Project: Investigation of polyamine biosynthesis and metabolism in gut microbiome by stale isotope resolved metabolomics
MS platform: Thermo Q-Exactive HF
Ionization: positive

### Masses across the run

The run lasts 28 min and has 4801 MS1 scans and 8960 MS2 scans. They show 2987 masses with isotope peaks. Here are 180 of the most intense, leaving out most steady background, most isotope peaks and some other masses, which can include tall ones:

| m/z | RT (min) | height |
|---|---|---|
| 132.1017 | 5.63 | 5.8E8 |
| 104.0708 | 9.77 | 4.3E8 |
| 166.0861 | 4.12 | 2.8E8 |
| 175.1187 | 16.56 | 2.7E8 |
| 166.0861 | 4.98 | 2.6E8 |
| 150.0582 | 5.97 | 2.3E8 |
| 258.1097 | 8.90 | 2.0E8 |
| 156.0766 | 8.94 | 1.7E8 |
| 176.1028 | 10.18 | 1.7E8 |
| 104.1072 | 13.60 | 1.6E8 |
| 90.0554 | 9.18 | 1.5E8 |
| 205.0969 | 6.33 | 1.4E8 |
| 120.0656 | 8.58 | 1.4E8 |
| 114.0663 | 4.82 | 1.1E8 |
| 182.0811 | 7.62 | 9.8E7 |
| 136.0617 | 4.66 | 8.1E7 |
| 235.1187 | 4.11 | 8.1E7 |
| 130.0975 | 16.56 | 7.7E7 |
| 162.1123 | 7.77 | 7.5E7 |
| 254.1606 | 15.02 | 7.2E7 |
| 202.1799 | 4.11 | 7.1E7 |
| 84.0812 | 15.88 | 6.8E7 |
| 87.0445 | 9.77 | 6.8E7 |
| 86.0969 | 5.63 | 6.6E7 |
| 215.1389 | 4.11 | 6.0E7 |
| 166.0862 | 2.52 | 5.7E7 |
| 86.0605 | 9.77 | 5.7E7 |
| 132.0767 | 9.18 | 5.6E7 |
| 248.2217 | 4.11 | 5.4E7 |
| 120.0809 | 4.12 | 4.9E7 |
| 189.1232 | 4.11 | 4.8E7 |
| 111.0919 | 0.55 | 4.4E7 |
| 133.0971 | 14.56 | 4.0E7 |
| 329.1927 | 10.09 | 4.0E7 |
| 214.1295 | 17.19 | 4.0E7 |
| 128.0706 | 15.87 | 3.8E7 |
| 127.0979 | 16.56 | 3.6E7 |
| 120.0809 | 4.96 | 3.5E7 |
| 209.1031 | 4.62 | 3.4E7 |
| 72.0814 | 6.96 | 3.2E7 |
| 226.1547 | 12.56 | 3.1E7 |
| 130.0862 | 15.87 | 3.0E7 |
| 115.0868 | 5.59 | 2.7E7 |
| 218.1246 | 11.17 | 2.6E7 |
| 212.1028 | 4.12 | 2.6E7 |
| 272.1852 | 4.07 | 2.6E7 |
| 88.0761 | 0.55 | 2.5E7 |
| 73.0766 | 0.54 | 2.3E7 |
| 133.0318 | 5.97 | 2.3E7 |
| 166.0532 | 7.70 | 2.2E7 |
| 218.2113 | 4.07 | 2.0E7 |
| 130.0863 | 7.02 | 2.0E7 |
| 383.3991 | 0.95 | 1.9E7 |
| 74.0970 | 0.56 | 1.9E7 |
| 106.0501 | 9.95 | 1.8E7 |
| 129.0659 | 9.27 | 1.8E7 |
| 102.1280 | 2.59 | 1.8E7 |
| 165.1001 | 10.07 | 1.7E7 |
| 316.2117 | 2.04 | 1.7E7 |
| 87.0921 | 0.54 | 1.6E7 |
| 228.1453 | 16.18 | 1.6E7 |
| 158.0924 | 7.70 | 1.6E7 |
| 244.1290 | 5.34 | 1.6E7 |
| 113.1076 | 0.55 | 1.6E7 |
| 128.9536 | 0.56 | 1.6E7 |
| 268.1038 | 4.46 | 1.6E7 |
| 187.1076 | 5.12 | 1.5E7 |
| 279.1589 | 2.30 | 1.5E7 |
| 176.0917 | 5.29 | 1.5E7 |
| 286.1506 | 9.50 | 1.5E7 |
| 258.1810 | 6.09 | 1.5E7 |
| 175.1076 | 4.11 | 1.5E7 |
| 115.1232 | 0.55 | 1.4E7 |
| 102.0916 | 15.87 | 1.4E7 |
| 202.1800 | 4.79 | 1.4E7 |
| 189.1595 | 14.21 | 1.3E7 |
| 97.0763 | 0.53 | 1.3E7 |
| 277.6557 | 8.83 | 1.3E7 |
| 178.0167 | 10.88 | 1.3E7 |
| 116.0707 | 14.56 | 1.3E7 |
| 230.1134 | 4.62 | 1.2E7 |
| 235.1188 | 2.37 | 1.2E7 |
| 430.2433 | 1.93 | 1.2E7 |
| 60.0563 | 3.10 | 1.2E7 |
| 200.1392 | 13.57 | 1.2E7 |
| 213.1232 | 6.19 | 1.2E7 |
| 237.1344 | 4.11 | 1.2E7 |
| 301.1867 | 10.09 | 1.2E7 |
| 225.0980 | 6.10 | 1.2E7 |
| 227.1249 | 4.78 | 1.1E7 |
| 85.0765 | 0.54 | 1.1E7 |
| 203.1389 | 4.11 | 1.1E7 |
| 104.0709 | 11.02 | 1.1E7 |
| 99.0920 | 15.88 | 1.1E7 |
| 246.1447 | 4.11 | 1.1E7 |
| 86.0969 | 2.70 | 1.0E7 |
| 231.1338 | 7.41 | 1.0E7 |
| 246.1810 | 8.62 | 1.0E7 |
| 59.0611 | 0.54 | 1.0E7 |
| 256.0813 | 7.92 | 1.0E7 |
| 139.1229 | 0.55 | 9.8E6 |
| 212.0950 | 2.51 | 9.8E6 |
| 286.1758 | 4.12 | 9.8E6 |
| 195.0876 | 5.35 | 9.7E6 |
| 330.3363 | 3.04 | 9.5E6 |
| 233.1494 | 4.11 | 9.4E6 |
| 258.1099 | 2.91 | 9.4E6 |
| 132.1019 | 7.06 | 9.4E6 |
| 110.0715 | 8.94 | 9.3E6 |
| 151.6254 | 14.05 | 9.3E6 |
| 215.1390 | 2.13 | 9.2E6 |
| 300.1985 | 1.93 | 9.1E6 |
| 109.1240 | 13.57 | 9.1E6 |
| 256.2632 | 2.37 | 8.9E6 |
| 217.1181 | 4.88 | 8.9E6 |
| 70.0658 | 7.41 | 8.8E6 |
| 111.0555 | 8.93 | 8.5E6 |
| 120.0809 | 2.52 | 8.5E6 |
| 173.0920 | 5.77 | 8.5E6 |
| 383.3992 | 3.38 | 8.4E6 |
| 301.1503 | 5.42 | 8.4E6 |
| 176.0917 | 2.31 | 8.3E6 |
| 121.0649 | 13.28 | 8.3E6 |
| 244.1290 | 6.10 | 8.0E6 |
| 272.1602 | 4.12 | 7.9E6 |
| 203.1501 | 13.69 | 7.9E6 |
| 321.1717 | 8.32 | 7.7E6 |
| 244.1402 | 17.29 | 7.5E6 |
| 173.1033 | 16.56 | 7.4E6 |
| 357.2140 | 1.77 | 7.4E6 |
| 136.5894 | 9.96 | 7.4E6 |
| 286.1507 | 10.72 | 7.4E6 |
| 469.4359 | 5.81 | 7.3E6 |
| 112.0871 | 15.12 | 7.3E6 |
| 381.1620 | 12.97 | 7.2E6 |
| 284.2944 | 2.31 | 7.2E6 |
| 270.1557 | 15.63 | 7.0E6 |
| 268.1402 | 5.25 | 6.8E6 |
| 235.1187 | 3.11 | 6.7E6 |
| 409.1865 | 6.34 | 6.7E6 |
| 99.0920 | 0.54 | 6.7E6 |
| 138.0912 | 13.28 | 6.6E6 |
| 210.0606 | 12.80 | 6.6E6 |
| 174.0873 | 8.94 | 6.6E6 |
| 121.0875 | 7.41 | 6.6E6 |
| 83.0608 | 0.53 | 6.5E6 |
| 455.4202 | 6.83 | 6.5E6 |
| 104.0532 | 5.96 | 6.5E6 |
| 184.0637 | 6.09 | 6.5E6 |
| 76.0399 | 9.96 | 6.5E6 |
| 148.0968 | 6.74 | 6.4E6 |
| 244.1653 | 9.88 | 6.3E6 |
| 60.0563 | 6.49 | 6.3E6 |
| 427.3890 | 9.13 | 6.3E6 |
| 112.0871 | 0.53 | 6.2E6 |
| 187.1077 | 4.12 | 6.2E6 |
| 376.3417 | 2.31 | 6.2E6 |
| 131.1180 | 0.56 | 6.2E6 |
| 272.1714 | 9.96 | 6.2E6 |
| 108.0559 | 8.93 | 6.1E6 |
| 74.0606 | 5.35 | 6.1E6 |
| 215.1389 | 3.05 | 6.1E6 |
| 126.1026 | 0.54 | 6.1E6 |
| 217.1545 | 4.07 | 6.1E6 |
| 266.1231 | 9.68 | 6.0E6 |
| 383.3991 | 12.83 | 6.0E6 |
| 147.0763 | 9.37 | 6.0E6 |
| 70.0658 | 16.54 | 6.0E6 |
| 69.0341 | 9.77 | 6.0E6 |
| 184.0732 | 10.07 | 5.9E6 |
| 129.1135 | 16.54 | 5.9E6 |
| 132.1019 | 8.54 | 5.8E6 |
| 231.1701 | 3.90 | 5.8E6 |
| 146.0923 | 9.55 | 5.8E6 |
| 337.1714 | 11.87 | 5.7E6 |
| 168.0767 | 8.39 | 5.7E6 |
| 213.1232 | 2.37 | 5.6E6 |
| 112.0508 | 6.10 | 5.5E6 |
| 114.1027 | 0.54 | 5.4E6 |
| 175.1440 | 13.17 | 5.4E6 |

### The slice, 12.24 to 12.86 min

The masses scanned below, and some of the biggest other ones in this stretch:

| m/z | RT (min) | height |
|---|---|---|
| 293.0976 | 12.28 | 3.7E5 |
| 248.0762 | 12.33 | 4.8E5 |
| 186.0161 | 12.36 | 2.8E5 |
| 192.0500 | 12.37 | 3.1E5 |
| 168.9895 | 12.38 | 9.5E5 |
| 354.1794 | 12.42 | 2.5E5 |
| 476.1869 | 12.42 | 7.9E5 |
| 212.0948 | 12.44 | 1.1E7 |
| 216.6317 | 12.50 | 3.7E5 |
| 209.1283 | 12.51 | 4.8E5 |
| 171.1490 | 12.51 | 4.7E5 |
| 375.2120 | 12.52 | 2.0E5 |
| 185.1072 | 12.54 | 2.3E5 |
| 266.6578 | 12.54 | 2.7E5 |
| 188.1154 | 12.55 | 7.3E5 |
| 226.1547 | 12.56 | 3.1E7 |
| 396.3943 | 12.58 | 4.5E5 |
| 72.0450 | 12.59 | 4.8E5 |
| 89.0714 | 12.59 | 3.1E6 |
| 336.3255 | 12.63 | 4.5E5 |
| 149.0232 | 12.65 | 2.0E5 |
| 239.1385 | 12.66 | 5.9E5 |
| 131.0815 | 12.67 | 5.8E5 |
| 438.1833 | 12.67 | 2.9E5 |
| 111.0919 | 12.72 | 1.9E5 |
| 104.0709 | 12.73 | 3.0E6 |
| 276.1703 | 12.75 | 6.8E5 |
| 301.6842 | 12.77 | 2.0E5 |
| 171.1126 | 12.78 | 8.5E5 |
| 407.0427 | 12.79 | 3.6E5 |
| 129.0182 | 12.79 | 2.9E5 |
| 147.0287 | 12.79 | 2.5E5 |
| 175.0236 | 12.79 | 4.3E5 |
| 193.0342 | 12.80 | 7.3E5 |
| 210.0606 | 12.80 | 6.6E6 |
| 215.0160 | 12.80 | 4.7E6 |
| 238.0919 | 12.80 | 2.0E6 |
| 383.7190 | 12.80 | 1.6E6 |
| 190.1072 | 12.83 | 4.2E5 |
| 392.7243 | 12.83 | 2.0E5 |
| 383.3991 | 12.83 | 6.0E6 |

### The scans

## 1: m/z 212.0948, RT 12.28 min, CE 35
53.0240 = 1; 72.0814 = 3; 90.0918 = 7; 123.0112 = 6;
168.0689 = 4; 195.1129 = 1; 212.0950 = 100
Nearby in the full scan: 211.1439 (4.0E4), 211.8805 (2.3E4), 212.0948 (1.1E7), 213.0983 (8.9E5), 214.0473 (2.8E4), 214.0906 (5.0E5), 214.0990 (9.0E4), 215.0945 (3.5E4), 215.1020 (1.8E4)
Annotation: The ion is C7H18NO4S+. Confidence 1.00. Class: Organic sulfonic acids and derivatives.
Fragment ions: m/z 212.0950 C7H18NO4S+ (precursor); m/z 168.0689 C5H14NO3S+ (loss of C2H4O); m/z 123.0112 C3H7O3S+ (loss of C4H11NO); m/z 90.0918 C4H12NO+; m/z 72.0814 C4H10N+

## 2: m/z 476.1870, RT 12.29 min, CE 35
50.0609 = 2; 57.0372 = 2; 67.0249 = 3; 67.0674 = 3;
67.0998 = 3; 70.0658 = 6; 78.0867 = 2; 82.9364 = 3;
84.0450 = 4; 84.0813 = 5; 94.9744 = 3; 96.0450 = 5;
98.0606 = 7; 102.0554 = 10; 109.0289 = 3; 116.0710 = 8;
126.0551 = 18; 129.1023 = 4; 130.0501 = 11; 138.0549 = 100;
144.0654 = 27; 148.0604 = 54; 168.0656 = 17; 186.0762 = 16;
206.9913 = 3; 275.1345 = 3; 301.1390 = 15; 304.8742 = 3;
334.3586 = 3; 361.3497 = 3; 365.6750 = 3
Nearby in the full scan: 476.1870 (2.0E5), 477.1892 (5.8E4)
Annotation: [M+H]+ of C19H29N3O11. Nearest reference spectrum (anNAM)-Ae, CC(=O)NC1C2OCC(O2)C(O)C1OC(C)C(=O)NC(C)C(=O)NC(CCC(=O)O)C(=O)O; the fit is partial, so an isomer is as likely. Belongs to Organic acids and derivatives > Carboxylic acids and derivatives.
Fragment ions: m/z 186.0762 C8H12NO4+; m/z 168.0656 C8H10NO3+; m/z 148.0604 C5H10NO4+; m/z 144.0654 C6H10NO3+; m/z 138.0549 C7H8NO2+; m/z 130.0501 C5H8NO3+; m/z 129.1023 C6H13N2O+; m/z 126.0551 C6H8NO2+; m/z 116.0710 C5H10NO2+; m/z 102.0554 C4H8NO2+; m/z 98.0606 C5H8NO+; m/z 84.0813 C5H10N+

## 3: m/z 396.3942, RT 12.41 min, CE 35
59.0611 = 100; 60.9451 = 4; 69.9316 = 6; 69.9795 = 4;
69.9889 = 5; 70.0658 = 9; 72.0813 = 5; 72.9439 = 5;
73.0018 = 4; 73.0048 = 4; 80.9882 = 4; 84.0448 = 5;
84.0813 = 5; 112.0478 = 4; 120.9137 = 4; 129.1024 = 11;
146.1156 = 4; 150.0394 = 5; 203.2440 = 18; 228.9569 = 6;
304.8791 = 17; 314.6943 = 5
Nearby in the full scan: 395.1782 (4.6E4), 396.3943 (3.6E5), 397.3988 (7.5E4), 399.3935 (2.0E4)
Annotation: Best ion formula, uncertain: C24H50N3O+. Another ion of the same compound would help confirm this. Confidence 0.82.
Fragment ions: m/z 129.1024 C6H13N2O+; m/z 84.0813 C5H10N+; m/z 84.0448 C4H6NO+; m/z 72.0813 C4H10N+; m/z 70.0658 C4H8N+; m/z 59.0611 C2H7N2+

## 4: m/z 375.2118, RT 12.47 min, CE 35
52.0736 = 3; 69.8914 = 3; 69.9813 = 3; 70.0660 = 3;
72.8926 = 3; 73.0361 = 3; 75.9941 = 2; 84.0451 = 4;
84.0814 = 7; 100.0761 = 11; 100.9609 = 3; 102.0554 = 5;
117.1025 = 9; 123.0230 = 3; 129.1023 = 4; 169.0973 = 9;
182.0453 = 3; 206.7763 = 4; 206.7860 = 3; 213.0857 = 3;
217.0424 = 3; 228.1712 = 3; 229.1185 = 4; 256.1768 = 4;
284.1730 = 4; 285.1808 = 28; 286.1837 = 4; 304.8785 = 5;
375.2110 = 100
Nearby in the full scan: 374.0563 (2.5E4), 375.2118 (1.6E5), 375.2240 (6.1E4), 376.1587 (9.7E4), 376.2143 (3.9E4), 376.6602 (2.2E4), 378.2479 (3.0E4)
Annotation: Small ions: 169.0973 C8H13N2O2+, 129.1023 C6H13N2O+, 117.1025 C5H13N2O+, 102.0554 C4H8NO2+, 100.0761 C5H10NO+, 84.0814 C5H10N+, 84.0451 C4H6NO+. Possible markers: 84.0814 (lysine or pipecolate immonium). Formula candidates: C17H31N2O7+ 0.38. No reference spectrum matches.

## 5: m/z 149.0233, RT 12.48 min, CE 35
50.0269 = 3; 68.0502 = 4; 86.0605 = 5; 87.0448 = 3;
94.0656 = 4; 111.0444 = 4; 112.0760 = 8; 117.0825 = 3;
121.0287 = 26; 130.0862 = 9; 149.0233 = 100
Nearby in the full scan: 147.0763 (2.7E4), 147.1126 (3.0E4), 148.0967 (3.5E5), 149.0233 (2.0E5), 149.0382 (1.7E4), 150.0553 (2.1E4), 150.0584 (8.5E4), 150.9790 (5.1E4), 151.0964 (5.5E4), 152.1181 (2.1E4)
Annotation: Best ion formula, uncertain: C8H5O3+.

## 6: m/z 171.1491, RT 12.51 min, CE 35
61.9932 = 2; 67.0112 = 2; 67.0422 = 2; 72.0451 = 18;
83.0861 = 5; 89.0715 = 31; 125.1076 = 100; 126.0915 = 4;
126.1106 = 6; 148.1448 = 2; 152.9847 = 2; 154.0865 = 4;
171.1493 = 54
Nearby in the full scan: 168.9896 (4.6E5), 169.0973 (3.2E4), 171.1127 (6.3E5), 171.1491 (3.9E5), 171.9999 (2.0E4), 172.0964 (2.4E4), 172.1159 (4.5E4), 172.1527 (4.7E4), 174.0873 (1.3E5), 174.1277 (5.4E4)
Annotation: C9H19N2O+; most likely C9H18N2O as [M+H]+. No structure assigned. Confidence 0.80. The spectrum may be mixed.
Fragment ions: m/z 171.1493 C9H19N2O+ (precursor); m/z 125.1076 C7H13N2+ (loss of C2H6O); m/z 89.0715 C3H9N2O+ (loss of C6H10); m/z 83.0861 C6H11+ (loss of C3H8N2O); m/z 72.0451 C3H6NO+ (loss of C6H13N)

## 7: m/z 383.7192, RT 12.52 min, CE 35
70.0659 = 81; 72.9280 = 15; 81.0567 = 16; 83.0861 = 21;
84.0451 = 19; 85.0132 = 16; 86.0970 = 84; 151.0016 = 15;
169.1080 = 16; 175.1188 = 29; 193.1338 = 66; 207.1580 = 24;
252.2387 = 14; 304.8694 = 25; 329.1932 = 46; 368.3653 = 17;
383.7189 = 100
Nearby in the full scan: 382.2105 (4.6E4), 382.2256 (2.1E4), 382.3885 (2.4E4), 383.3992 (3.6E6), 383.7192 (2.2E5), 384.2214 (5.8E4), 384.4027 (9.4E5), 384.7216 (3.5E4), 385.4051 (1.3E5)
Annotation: Small ions: 86.0970 C5H12N+, 84.0451 C4H6NO+, 83.0861 C6H11+. Possible markers: 86.0970 (leucine or isoleucine immonium), 84.0451 (glutamate or glutamine fragment). No confident formula. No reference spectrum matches. The spectrum may be mixed.

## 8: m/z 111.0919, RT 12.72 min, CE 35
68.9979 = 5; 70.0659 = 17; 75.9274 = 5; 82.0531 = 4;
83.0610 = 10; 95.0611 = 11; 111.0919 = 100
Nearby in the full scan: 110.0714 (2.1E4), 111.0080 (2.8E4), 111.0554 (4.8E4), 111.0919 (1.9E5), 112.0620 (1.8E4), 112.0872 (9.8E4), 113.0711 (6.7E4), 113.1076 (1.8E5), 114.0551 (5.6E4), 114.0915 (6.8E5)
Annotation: The ion is C6H11N2+. Confidence 0.99.
Fragment ions: m/z 111.0919 C6H11N2+ (precursor); m/z 95.0611 C5H7N2+ (loss of CH4); m/z 83.0610 C4H7N2+ (loss of C2H4); m/z 70.0659 C4H8N+ (loss of C2H3N)

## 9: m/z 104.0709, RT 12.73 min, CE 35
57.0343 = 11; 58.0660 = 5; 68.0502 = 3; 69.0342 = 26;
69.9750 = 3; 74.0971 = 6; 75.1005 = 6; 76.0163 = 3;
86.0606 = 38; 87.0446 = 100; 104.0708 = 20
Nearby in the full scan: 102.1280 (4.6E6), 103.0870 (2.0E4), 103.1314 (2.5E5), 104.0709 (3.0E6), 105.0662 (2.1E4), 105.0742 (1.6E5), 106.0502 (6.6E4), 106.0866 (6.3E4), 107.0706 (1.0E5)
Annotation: C4H10NO2+; most likely C4H9NO2 as [M+H]+. No structure assigned. Confidence 0.95.
Candidates for C4H9NO2 [M+H]+, with the chance of each: gamma-Aminobutyric acid, NCCCC(=O)O: 0.41; other: 0.59
Fragment ions: m/z 104.0708 C4H10NO2+ (precursor); m/z 87.0446 C4H7O2+ (loss of NH3); m/z 86.0606 C4H8NO+ (loss of H2O); m/z 69.0342 C4H5O+ (loss of H2O + NH3); m/z 58.0660 C3H8N+ (loss of CH2O2); m/z 57.0343 C3H5O+ (loss of CH5NO)

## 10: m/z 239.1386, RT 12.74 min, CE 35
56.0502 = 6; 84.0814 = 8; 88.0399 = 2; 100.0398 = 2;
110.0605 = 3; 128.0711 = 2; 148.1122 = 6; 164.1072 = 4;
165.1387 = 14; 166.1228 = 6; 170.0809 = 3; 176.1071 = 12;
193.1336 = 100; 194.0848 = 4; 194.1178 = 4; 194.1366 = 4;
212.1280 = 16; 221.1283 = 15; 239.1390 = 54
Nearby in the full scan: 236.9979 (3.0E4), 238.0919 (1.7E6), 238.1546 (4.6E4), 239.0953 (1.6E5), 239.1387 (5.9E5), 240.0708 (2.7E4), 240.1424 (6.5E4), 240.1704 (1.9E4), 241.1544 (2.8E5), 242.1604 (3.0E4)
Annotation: The ion is C12H19N2O3+. Confidence 0.98. Class: Carboxylic acids and derivatives.
Candidates for C12H18N2O3 [M+H]+, with the chance of each: O=C(O)C1C2CNCC(C2)C2CCCC(=O)N21: 0.04; 2-amino-6-(2-formyl-5-methylpyrrol-1-yl)hexanoic acid, Cc1ccc(C=O)n1CCCCC(N)C(=O)O (in silico): 0.04; O=C(O)C1CC2(CN1)CC1(CCCC1)NC2=O: 0.03; other: 0.89
Fragment ions: m/z 239.1390 C12H19N2O3+ (precursor); m/z 221.1283 C12H17N2O2+ (loss of H2O); m/z 212.1280 C11H18NO3+ (loss of HCN); m/z 194.1178 C11H16NO2+ (loss of CH3NO); m/z 193.1336 C11H17N2O+ (loss of CH2O2); m/z 176.1071 C11H14NO+ (loss of CH5NO2); m/z 166.1228 C10H16NO+ (loss of C2H3NO2); m/z 165.1387 C10H17N2+ (loss of C2H2O3); m/z 164.1072 C10H14NO+ (loss of C2H5NO2); m/z 148.1122 C10H14N+ (loss of C2H5NO3); m/z 84.0814 C5H10N+; m/z 56.0502 C3H6N+

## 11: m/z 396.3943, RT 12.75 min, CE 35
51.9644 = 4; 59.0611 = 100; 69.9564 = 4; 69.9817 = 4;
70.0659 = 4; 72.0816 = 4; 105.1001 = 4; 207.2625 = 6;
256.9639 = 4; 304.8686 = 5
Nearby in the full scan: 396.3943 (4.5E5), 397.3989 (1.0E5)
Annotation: The ion is C24H50N3O+. Another ion of the same compound would help confirm this. Confidence 0.95.
Fragment ions: m/z 70.0659 C4H8N+; m/z 59.0611 C2H7N2+

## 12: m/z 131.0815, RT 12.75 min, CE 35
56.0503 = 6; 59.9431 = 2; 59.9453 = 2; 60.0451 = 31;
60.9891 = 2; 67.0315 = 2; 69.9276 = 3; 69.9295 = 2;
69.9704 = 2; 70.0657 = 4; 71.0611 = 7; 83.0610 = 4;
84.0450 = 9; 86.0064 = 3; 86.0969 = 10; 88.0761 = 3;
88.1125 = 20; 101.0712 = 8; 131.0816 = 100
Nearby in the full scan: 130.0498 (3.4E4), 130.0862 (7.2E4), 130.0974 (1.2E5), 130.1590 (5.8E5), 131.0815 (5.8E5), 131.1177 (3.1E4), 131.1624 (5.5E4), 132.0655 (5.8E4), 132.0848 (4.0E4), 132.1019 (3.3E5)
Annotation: The ion is C5H11N2O2+. Confidence 0.94.
Fragment ions: m/z 131.0816 C5H11N2O2+ (precursor); m/z 101.0712 C4H9N2O+ (loss of CH2O); m/z 88.0761 C4H10NO+ (loss of HNCO); m/z 84.0450 C4H6NO+ (loss of CH5NO); m/z 83.0610 C4H7N2+ (loss of CH4O2); m/z 71.0611 C3H7N2+ (loss of C2H4O2); m/z 70.0657 C4H8N+ (loss of CH3NO2); m/z 60.0451 C2H6NO+ (loss of C3H5NO); m/z 56.0503 C3H6N+ (loss of C2H5NO2)

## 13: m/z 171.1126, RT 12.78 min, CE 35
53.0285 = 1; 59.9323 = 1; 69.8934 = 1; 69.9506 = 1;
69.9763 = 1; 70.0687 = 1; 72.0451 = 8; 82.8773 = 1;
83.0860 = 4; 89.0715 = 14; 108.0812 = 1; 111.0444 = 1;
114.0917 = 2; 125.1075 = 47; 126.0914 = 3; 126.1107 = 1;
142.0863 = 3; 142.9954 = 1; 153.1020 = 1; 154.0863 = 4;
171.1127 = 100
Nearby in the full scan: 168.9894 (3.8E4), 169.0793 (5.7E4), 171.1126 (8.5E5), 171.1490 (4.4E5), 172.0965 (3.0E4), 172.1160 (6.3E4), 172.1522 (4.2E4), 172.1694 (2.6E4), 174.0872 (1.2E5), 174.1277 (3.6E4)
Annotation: The ion is C8H15N2O2+. Confidence 0.99.
Fragment ions: m/z 171.1127 C8H15N2O2+ (precursor); m/z 154.0863 C8H12NO2+ (loss of NH3); m/z 142.0863 C7H12NO2+ (loss of CH3N); m/z 126.0914 C7H12NO+ (loss of CH3NO); m/z 125.1075 C7H13N2+ (loss of CH2O2); m/z 114.0917 C6H12NO+ (loss of C2H3NO); m/z 89.0715 C3H9N2O+ (loss of C5H6O); m/z 83.0860 C6H11+ (loss of C2H4N2O2); m/z 72.0451 C3H6NO+ (loss of C5H9NO)

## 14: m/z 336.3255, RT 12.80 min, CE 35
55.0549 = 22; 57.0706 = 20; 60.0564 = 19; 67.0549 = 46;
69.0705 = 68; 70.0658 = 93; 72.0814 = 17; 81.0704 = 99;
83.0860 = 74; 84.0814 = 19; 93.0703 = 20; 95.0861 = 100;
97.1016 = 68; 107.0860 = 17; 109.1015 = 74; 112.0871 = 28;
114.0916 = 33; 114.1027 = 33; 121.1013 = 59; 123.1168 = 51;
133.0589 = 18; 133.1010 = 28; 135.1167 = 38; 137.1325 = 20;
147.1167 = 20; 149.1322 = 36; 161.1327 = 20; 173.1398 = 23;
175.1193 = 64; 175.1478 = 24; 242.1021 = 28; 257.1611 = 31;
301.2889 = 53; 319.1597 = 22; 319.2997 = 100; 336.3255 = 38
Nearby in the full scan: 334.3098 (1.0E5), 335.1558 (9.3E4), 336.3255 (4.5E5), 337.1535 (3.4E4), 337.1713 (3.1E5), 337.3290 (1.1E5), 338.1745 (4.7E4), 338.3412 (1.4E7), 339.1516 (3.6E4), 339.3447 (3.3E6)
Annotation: The ion is C22H42NO+. Confidence 0.94.
Fragment ions: m/z 336.3255 C22H42NO+ (precursor); m/z 319.2997 C22H39O+ (loss of NH3); m/z 301.2889 C22H37+ (loss of H2O + NH3); m/z 175.1478 C13H19+; m/z 161.1327 C12H17+; m/z 149.1322 C11H17+; m/z 147.1167 C11H15+; m/z 137.1325 C10H17+; m/z 135.1167 C10H15+; m/z 133.1010 C10H13+; m/z 123.1168 C9H15+; m/z 121.1013 C9H13+; m/z 114.0916 C6H12NO+; m/z 109.1015 C8H13+; m/z 107.0860 C8H11+; m/z 97.1016 C7H13+; m/z 95.0861 C7H11+; m/z 93.0703 C7H9+; m/z 84.0814 C5H10N+; m/z 83.0860 C6H11+; m/z 81.0704 C6H9+; m/z 72.0814 C4H10N+; m/z 70.0658 C4H8N+; m/z 69.0705 C5H9+; m/z 67.0549 C5H7+; m/z 57.0706 C4H9+; m/z 55.0549 C4H7+

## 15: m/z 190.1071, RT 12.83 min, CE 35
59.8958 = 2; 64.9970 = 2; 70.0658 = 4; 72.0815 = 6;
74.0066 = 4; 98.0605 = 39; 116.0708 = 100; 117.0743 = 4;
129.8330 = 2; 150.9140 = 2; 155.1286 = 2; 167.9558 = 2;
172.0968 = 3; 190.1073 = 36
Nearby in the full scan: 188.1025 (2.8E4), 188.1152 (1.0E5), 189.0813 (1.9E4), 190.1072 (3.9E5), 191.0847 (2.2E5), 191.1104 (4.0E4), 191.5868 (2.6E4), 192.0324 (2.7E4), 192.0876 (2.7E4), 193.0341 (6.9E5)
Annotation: The ion is C8H16NO4+. Confidence 1.00. Class: Carboxylic acids and derivatives.
Fragment ions: m/z 190.1073 C8H16NO4+ (precursor); m/z 116.0708 C5H10NO2+ (loss of C3H6O2); m/z 98.0605 C5H8NO+ (loss of C3H8O3); m/z 72.0815 C4H10N+

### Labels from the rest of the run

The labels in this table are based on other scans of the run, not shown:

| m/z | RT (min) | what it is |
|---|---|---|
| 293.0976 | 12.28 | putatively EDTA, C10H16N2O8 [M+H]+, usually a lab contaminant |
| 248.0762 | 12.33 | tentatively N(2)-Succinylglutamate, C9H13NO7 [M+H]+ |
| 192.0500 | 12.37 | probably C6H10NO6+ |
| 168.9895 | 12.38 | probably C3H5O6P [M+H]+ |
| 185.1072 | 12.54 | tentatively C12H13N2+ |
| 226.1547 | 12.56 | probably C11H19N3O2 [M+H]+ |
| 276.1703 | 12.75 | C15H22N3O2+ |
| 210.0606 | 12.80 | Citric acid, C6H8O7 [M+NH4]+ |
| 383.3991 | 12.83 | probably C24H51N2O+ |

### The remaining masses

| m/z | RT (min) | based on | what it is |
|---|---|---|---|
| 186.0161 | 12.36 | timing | probably [M+NH4]+ of the molecule that gives 168.9895 (C3H5O6P) |
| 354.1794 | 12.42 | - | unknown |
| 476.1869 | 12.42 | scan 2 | tentatively (anNAM)-Ae or an isomer, C19H29N3O11 [M+H]+ |
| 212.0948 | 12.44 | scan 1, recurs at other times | C7H18NO4S+ (perhaps background, or a peak's tail) |
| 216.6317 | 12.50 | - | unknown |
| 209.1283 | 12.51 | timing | probably [M+H-NH3]+ of the molecule that gives 226.1547 (C11H19N3O2) |
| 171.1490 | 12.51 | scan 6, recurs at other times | probably C9H18N2O [M+H]+ (the spectrum may be mixed) (perhaps background, or a peak's tail) |
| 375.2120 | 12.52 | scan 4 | unknown |
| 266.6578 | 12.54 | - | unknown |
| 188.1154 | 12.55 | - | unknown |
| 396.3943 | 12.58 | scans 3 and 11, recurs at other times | tentatively C24H50N3O+ (perhaps background, or a peak's tail) |
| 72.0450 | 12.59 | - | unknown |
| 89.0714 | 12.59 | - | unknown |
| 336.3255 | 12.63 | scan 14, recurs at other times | C22H42NO+ (perhaps background, or a peak's tail) |
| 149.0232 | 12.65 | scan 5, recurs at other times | tentatively C8H5O3+ (perhaps background, or a peak's tail) |
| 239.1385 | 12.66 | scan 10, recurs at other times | C12H19N2O3+ (perhaps background, or a peak's tail) |
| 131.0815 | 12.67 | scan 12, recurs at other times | C5H11N2O2+ (perhaps background, or a peak's tail) |
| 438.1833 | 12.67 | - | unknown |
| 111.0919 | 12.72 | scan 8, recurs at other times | C6H11N2+ (perhaps background, or a peak's tail) |
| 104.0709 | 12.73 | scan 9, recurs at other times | probably C4H9NO2 [M+H]+ (perhaps background, or a peak's tail) |
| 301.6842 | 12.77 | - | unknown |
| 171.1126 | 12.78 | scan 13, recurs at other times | C8H15N2O2+ (perhaps background, or a peak's tail) |
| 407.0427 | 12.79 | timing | probably [2M+Na]+ of the molecule that gives 210.0606 (Citric acid) |
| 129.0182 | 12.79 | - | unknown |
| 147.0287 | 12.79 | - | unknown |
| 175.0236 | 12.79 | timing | probably [M+H-H2O]+ of the molecule that gives 210.0606 (Citric acid) |
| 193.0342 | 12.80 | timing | probably [M+H]+ of the molecule that gives 210.0606 (Citric acid) |
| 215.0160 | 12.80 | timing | probably [M+Na]+ of the molecule that gives 210.0606 (Citric acid) |
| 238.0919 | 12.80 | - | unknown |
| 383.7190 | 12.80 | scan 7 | unknown |
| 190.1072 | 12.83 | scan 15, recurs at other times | C8H16NO4+ (perhaps background, or a peak's tail) |
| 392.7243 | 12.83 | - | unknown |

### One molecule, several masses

- At 12.38 min, 2 masses probably come from one molecule, C3H5O6P: 168.9895 [M+H]+ and 186.0161 [M+NH4]+.
- At 12.56 min, 2 masses probably come from one molecule, C11H19N3O2: 226.1547 [M+H]+ and 209.1283 [M+H-NH3]+.
- At 12.80 min, 5 masses probably come from one molecule, Citric acid (C6H8O7): 210.0606 [M+NH4]+, 193.0342 [M+H]+, 215.0160 [M+Na]+, 175.0236 [M+H-H2O]+ and 407.0427 [2M+Na]+.